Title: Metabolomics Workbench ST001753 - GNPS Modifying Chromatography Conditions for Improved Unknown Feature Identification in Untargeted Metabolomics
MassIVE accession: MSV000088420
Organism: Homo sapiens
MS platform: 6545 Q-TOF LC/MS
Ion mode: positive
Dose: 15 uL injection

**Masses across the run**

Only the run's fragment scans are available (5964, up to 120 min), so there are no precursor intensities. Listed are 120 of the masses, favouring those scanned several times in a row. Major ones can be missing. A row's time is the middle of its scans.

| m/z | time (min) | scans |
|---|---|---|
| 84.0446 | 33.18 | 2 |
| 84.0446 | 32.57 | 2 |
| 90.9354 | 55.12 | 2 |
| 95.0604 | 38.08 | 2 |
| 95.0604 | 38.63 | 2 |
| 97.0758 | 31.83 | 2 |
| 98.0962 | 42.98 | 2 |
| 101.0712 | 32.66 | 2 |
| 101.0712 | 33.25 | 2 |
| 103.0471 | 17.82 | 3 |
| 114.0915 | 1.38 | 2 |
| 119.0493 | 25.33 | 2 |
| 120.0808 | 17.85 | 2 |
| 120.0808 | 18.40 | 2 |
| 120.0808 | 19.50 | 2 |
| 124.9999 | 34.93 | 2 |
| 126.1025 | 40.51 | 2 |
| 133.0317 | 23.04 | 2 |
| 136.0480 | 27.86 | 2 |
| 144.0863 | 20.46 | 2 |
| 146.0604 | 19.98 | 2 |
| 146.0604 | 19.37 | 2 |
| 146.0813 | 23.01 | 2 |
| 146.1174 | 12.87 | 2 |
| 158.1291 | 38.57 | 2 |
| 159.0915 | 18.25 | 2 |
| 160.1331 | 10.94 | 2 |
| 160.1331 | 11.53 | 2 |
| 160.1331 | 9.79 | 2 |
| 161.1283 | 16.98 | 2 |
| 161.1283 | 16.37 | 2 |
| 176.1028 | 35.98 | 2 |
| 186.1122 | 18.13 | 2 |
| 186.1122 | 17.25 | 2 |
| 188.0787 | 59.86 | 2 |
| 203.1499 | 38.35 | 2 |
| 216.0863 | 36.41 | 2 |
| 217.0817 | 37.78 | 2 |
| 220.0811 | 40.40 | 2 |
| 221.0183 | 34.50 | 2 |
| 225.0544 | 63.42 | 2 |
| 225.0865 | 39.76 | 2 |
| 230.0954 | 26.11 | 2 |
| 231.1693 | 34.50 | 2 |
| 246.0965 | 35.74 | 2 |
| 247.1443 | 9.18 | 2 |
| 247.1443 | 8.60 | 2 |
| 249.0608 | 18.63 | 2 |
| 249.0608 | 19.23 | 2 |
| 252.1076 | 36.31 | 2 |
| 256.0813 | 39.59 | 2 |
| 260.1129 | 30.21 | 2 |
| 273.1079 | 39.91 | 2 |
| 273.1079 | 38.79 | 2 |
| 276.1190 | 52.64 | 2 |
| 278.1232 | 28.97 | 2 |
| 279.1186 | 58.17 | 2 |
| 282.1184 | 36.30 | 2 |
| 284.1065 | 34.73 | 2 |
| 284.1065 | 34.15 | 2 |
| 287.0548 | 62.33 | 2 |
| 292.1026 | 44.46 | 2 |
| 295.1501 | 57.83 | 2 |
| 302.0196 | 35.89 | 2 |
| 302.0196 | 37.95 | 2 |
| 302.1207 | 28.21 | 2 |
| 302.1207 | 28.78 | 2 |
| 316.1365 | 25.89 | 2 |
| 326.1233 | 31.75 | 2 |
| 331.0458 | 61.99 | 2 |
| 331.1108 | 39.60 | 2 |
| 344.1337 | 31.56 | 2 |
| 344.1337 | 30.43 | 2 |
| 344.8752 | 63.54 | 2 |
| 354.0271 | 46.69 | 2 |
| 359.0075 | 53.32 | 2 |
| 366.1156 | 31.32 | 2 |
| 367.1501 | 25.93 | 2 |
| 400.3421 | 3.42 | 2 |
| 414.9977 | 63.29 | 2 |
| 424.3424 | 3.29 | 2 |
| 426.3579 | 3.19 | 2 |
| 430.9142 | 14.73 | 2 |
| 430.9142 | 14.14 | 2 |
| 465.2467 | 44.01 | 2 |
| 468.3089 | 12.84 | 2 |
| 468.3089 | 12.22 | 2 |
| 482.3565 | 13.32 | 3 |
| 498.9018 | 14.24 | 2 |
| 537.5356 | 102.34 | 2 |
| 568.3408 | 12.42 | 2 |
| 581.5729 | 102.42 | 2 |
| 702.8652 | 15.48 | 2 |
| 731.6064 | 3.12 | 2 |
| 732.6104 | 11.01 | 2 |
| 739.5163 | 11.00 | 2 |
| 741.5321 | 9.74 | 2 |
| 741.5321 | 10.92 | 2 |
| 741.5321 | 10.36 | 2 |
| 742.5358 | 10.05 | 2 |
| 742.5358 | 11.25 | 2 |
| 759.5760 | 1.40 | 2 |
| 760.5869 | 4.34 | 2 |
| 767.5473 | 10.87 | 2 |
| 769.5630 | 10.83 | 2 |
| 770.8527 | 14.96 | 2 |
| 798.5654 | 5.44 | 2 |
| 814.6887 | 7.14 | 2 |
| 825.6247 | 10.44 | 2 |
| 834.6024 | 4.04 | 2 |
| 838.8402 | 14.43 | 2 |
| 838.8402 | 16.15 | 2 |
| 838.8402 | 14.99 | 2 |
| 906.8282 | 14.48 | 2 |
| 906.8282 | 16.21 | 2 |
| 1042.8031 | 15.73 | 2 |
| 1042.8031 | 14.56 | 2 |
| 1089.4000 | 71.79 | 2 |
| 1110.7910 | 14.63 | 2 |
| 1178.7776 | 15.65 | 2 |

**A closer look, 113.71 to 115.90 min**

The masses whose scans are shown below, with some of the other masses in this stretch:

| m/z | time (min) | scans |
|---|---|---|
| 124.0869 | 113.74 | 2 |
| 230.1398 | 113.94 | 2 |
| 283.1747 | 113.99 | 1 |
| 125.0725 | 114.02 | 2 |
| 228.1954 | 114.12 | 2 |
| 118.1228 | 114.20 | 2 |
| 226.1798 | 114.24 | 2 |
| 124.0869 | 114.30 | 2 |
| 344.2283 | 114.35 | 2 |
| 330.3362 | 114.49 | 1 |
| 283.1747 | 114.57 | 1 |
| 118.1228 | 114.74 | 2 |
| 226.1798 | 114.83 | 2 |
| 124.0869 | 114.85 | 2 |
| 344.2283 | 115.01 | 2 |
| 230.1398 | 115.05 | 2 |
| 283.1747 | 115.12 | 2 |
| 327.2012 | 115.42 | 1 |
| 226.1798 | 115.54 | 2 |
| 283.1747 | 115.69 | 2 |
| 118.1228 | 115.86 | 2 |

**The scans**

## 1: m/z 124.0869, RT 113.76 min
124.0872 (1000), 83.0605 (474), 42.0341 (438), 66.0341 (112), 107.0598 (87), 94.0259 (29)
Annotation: Ion formula C6H10N3+; adduct and structure open. Estimated probability 1.00.
Peaks:
  124.0872 = C6H10N3+ (precursor)
  107.0598 = C6H7N2+
  83.0605 = C4H7N2+
  66.0341 = C4H4N+
  42.0341 = C2H4N+

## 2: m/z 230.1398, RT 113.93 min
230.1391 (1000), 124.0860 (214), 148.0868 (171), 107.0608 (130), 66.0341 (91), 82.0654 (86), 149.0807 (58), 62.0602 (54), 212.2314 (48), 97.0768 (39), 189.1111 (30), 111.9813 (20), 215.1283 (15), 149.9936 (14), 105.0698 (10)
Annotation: Ion formula C12H16N5+; adduct and structure open. Estimated probability 0.94. Class: Diazines.
Peaks:
  230.1391 = C12H16N5+ (precursor)
  148.0868 = C8H10N3+
  124.0860 = C6H10N3+
  107.0608 = C6H7N2+
  105.0698 = C8H9+
  97.0768 = C5H9N2+
  82.0654 = C5H8N+
  66.0341 = C4H4N+

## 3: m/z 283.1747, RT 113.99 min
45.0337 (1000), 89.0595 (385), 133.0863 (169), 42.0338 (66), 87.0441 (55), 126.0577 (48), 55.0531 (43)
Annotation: Hexaethylene glycol, OCCOCCOCCOCCOCCOCCO or a close isomer (C12H26O7, [M+H]+). Estimated probability 0.93. Class: Organooxygen compounds.
Candidates for C12H26O7 [M+H]+, with the chance of each:
  Hexaethylene glycol, OCCOCCOCCOCCOCCOCCO: 47%
  none of these: 53%
Peaks:
  133.0863 = C6H13O3+
  89.0595 = C4H9O2+
  87.0441 = C4H7O2+
  45.0337 = C2H5O+

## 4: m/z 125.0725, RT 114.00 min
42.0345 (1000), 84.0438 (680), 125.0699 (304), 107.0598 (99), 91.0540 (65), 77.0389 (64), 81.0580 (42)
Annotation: Ion formula C6H9N2O+; adduct and structure open. Estimated probability 0.91.
Peaks:
  125.0699 = C6H9N2O+ (precursor)
  107.0598 = C6H7N2+
  84.0438 = C4H6NO+
  42.0345 = C2H4N+

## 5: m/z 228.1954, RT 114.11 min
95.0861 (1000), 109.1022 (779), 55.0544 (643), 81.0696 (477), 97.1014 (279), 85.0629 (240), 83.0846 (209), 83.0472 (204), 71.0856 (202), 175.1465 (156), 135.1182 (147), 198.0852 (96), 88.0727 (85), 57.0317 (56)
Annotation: Ion formula C13H26NO2+; adduct and structure open. Estimated probability 1.00.
Peaks:
  97.1014 = C7H13+
  95.0861 = C7H11+
  83.0846 = C6H11+
  81.0696 = C6H9+
  71.0856 = C5H11+
  55.0544 = C4H7+

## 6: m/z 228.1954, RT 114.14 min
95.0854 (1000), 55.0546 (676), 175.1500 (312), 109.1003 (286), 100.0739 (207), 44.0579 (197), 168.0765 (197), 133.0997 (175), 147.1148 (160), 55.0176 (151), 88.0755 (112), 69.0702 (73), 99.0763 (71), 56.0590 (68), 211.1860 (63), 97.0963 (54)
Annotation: Likely formula C13H25NO2 ([M+H]+, ion C13H26NO2+). Estimated probability 0.90.
Candidates for C13H25NO2 [M+H]+, with the chance of each:
  1-(heptan-2-ylamino)cyclopentane-1-carboxylic acid, CCCCCC(C)NC1(C(=O)O)CCCC1: 15%
  none of these: 85%
Peaks:
  109.1003 = C8H13+
  95.0854 = C7H11+
  88.0755 = C4H10NO+
  69.0702 = C5H9+
  55.0546 = C4H7+
  55.0176 = C3H3O+

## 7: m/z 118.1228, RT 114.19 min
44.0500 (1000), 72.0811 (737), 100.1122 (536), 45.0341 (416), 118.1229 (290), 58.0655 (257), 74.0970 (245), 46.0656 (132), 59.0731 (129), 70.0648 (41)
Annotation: N,N-Diethylethanolamine, C6H15NO, [M+H]+, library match (level 2). SMILES CCN(CC)CCO. Compound class: Organonitrogen compounds.
Peaks:
  118.1229 = C6H16NO+ (precursor)
  100.1122 = C6H14N+
  74.0970 = C4H12N+
  72.0811 = C4H10N+
  70.0648 = C4H8N+
  58.0655 = C3H8N+
  46.0656 = C2H8N+
  45.0341 = C2H5O+
  44.0500 = C2H6N+

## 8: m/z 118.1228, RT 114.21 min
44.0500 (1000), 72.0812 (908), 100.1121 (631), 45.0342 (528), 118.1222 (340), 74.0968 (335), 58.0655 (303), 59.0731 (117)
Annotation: N,N-Diethylethanolamine, C6H15NO, [M+H]+, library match (level 2). SMILES CCN(CC)CCO.
Peaks:
  118.1222 = C6H16NO+ (precursor)
  100.1121 = C6H14N+
  74.0968 = C4H12N+
  72.0812 = C4H10N+
  58.0655 = C3H8N+
  45.0342 = C2H5O+
  44.0500 = C2H6N+

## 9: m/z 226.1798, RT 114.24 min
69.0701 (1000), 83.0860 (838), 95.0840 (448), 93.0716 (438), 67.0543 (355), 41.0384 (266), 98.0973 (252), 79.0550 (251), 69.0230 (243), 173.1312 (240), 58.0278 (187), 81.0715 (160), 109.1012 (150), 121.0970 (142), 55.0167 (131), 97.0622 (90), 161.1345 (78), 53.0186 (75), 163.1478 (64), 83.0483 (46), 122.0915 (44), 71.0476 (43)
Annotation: Ion formula C13H24NO2+; adduct and structure open. Estimated probability 0.91.
Peaks:
  163.1478 = C12H19+
  109.1012 = C8H13+
  83.0860 = C6H11+
  83.0483 = C5H7O+
  79.0550 = C6H7+
  69.0701 = C5H9+
  67.0543 = C5H7+
  58.0278 = C2H4NO+
  41.0384 = C3H5+

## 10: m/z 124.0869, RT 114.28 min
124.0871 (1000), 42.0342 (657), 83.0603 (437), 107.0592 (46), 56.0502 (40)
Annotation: Ion formula C6H10N3+; adduct and structure open. Estimated probability 1.00.
Peaks:
  124.0871 = C6H10N3+ (precursor)
  83.0603 = C4H7N2+
  56.0502 = C3H6N+
  42.0342 = C2H4N+

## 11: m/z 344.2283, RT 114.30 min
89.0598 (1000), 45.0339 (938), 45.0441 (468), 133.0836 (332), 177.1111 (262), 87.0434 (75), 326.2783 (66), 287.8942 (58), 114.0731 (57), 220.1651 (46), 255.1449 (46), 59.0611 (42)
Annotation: [M+NH4]+ of C14H30O8: heptaethylene glycol, OCCOCCOCCOCCOCCOCCOCCO. Estimated probability 0.96. Class: Organooxygen compounds.
Candidates for C14H30O8 [M+NH4]+, with the chance of each:
  heptaethylene glycol, OCCOCCOCCOCCOCCOCCOCCO: 96%
  none of these: 4%
Peaks:
  255.1449 = C10H23O7+
  177.1111 = C8H17O4+ from *CCOCCOCCOCCO
  89.0598 = C4H9O2+ from *CCOCCO
  87.0434 = C4H7O2+
  45.0339 = C2H5O+

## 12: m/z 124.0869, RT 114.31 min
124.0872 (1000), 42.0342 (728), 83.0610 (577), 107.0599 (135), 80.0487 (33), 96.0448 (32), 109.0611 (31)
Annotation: Ion formula C6H10N3+; adduct and structure open. Estimated probability 1.00.
Peaks:
  124.0872 = C6H10N3+ (precursor)
  107.0599 = C6H7N2+
  83.0610 = C4H7N2+
  80.0487 = C5H6N+
  42.0342 = C2H4N+

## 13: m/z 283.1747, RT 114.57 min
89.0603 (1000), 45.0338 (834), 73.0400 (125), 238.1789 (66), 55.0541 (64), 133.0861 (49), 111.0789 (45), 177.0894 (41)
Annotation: Hexaethylene glycol, OCCOCCOCCOCCOCCOCCO or a close isomer (C12H26O7, [M+H]+). Estimated probability 0.93. Class: Organooxygen compounds.
Candidates for C12H26O7 [M+H]+, with the chance of each:
  Hexaethylene glycol, OCCOCCOCCOCCOCCOCCO: 47%
  none of these: 53%
Peaks:
  133.0861 = C6H13O3+
  89.0603 = C4H9O2+
  55.0541 = C4H7+
  45.0338 = C2H5O+

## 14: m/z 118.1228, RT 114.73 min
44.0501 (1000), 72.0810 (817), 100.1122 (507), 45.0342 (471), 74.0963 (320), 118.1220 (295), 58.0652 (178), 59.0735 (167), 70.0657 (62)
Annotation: N,N-Diethylethanolamine, C6H15NO, [M+H]+, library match (level 2). SMILES N(CC)(CC)CCO.
Peaks:
  118.1220 = C6H16NO+ (precursor)
  100.1122 = C6H14N+
  74.0963 = C4H12N+
  72.0810 = C4H10N+
  70.0657 = C4H8N+
  58.0652 = C3H8N+
  45.0342 = C2H5O+
  44.0501 = C2H6N+

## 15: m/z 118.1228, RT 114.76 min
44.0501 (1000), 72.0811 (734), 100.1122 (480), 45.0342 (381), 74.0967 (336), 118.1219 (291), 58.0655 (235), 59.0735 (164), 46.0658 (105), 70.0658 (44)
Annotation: Neutral formula C6H15NO ([M+H]+); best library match N,N-Diethylethanolamine, SMILES CCN(CC)CCO.
Peaks:
  118.1219 = C6H16NO+ (precursor)
  100.1122 = C6H14N+
  74.0967 = C4H12N+
  72.0811 = C4H10N+
  70.0658 = C4H8N+
  58.0655 = C3H8N+
  46.0658 = C2H8N+
  45.0342 = C2H5O+
  44.0501 = C2H6N+

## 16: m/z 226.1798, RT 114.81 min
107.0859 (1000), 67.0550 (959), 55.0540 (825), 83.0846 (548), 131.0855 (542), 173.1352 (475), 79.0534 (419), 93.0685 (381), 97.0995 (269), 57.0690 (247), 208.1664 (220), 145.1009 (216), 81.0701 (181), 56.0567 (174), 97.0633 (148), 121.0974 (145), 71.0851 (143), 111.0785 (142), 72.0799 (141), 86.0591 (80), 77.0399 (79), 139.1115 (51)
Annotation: Ion formula C13H24NO2+; adduct and structure open. Estimated probability 0.99.
Peaks:
  145.1009 = C11H13+
  139.1115 = C9H15O+
  131.0855 = C10H11+
  107.0859 = C8H11+
  86.0591 = C4H8NO+
  83.0846 = C6H11+
  81.0701 = C6H9+
  79.0534 = C6H7+
  72.0799 = C4H10N+
  71.0851 = C5H11+
  67.0550 = C5H7+
  57.0690 = C4H9+
  55.0540 = C4H7+

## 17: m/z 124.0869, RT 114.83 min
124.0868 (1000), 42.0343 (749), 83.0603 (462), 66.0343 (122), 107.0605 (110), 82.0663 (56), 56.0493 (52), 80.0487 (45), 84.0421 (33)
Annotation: Ion formula C6H10N3+; adduct and structure open. Estimated probability 1.00.
Peaks:
  124.0868 = C6H10N3+ (precursor)
  107.0605 = C6H7N2+
  83.0603 = C4H7N2+
  80.0487 = C5H6N+
  66.0343 = C4H4N+
  56.0493 = C3H6N+
  42.0343 = C2H4N+

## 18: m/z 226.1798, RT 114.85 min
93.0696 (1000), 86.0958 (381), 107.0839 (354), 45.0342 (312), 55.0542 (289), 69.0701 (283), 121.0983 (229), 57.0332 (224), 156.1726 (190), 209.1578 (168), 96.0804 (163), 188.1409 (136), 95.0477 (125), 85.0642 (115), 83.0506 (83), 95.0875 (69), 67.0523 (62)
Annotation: Ion formula C13H24NO2+; adduct and structure open. Estimated probability 0.98.
Candidates for C13H20O2 [M+NH4]+, with the chance of each:
  CC(=O)C=CC12OC1(C)CCCC2(C)C: 11%
  none of these: 89%
Peaks:
  96.0804 = C6H10N+
  93.0696 = C7H9+
  86.0958 = C5H12N+
  85.0642 = C5H9O+
  69.0701 = C5H9+
  57.0332 = C3H5O+
  55.0542 = C4H7+
  45.0342 = C2H5O+

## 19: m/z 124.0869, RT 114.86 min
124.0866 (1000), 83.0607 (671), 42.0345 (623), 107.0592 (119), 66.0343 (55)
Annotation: Ion formula C6H10N3+; adduct and structure open. Estimated probability 1.00.
Peaks:
  124.0866 = C6H10N3+ (precursor)
  83.0607 = C4H7N2+
  66.0343 = C4H4N+
  42.0345 = C2H4N+

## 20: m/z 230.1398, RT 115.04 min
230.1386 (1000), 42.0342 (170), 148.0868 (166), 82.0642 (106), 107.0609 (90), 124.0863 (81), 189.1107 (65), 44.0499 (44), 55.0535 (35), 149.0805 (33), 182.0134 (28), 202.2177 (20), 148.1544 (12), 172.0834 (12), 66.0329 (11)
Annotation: Ion formula C12H16N5+; adduct and structure open. Estimated probability 0.94. Class: Diazines.
Peaks:
  230.1386 = C12H16N5+ (precursor)
  148.0868 = C8H10N3+
  124.0863 = C6H10N3+
  107.0609 = C6H7N2+
  82.0642 = C5H8N+
  66.0329 = C4H4N+
  55.0535 = C4H7+
  44.0499 = C2H6N+
  42.0342 = C2H4N+

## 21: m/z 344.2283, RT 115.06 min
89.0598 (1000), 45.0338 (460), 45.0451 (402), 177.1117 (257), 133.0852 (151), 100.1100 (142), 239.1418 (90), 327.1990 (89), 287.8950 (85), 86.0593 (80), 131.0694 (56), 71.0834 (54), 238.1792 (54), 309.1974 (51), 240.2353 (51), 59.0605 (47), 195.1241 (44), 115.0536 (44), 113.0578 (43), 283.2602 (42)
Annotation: [M+NH4]+ of C14H30O8: heptaethylene glycol, OCCOCCOCCOCCOCCOCCOCCO. Estimated probability 0.93. Class: Organooxygen compounds.
Candidates for C14H30O8 [M+NH4]+, with the chance of each:
  heptaethylene glycol, OCCOCCOCCOCCOCCOCCOCCO: 93%
  none of these: 7%
Peaks:
  177.1117 = C8H17O4+ from *CCOCCOCCOCCO
  133.0852 = C6H13O3+ from *CCOCCOCCO
  131.0694 = C6H11O3+
  115.0536 = C9H7+
  89.0598 = C4H9O2+ from *CCOCCO
  45.0338 = C2H5O+

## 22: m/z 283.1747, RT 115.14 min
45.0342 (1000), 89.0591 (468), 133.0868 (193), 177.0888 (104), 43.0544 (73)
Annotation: Hexaethylene glycol, OCCOCCOCCOCCOCCOCCO or a close isomer (C12H26O7, [M+H]+). Estimated probability 0.95.
Candidates for C12H26O7 [M+H]+, with the chance of each:
  Hexaethylene glycol, OCCOCCOCCOCCOCCOCCO: 48%
  none of these: 52%
Peaks:
  89.0591 = C4H9O2+
  45.0342 = C2H5O+
  43.0544 = C3H7+

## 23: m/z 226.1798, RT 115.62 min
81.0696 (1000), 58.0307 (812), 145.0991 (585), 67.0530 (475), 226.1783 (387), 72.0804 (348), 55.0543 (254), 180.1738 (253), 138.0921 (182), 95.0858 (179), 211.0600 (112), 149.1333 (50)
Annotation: Ion formula C13H24NO2+; adduct and structure open. Estimated probability 0.96.
Peaks:
  226.1783 = C13H24NO2+ (precursor)
  180.1738 = C12H22N+
  149.1333 = C11H17+
  138.0921 = C8H12NO+
  95.0858 = C7H11+
  81.0696 = C6H9+
  72.0804 = C4H10N+
  55.0543 = C4H7+

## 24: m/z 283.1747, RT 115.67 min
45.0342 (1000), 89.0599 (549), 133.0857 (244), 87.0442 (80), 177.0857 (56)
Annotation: Hexaethylene glycol, OCCOCCOCCOCCOCCOCCO or a close isomer (C12H26O7, [M+H]+). Estimated probability 0.95. Class: Organooxygen compounds.
Candidates for C12H26O7 [M+H]+, with the chance of each:
  Hexaethylene glycol, OCCOCCOCCOCCOCCOCCO: 48%
  none of these: 52%
Peaks:
  133.0857 = C6H13O3+
  89.0599 = C4H9O2+
  87.0442 = C4H7O2+
  45.0342 = C2H5O+

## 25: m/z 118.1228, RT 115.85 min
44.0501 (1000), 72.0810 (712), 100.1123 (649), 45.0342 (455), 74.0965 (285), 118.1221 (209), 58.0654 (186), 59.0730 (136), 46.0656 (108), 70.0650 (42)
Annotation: Level 2: N,N-Diethylethanolamine | C6H15NO | [M+H]+ | CCN(CC)CCO. (Organonitrogen compounds).
Peaks:
  118.1221 = C6H16NO+ (precursor)
  100.1123 = C6H14N+
  74.0965 = C4H12N+
  72.0810 = C4H10N+
  70.0650 = C4H8N+
  58.0654 = C3H8N+
  46.0656 = C2H8N+
  45.0342 = C2H5O+
  44.0501 = C2H6N+

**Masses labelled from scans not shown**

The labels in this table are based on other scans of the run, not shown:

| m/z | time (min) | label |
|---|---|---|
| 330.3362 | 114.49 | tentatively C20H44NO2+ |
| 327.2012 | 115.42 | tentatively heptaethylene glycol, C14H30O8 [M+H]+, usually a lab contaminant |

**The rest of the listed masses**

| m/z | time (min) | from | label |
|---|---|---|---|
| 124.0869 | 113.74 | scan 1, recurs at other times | C6H10N3+ (perhaps background, or a peak's tail) |
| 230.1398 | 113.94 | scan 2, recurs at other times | C12H16N5+ (perhaps background, or a peak's tail) |
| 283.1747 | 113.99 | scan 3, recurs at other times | Hexaethylene glycol or an isomer, C12H26O7 [M+H]+, usually a lab contaminant (perhaps background, or a peak's tail) |
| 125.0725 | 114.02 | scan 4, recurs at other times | C6H9N2O+ (perhaps background, or a peak's tail) |
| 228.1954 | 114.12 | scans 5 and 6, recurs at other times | probably C13H25NO2 [M+H]+ (perhaps background, or a peak's tail) |
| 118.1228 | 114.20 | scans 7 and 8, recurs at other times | putatively N,N-Diethylethanolamine, C6H15NO [M+H]+, usually a lab contaminant (perhaps background, or a peak's tail) |
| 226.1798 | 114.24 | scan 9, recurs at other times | C13H24NO2+ (perhaps background, or a peak's tail) |
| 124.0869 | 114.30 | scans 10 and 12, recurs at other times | C6H10N3+ (perhaps background, or a peak's tail) |
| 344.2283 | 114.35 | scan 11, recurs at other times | heptaethylene glycol, C14H30O8 [M+NH4]+, usually a lab contaminant (perhaps background, or a peak's tail) |
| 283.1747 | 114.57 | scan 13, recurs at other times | Hexaethylene glycol or an isomer, C12H26O7 [M+H]+, usually a lab contaminant (perhaps background, or a peak's tail) |
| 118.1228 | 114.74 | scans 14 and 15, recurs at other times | putatively N,N-Diethylethanolamine, C6H15NO [M+H]+, usually a lab contaminant (perhaps background, or a peak's tail) |
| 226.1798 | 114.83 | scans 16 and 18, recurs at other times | C13H24NO2+ (perhaps background, or a peak's tail) |
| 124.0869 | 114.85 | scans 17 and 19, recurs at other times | C6H10N3+ (perhaps background, or a peak's tail) |
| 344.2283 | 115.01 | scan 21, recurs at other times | heptaethylene glycol, C14H30O8 [M+NH4]+, usually a lab contaminant (perhaps background, or a peak's tail) |
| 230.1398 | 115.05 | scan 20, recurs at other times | C12H16N5+ (perhaps background, or a peak's tail) |
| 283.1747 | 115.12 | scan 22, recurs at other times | Hexaethylene glycol or an isomer, C12H26O7 [M+H]+, usually a lab contaminant (perhaps background, or a peak's tail) |
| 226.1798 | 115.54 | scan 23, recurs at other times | C13H24NO2+ (perhaps background, or a peak's tail) |
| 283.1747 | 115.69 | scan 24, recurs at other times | Hexaethylene glycol or an isomer, C12H26O7 [M+H]+, usually a lab contaminant (perhaps background, or a peak's tail) |
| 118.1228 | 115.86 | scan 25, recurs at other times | putatively N,N-Diethylethanolamine, C6H15NO [M+H]+, usually a lab contaminant (perhaps background, or a peak's tail) |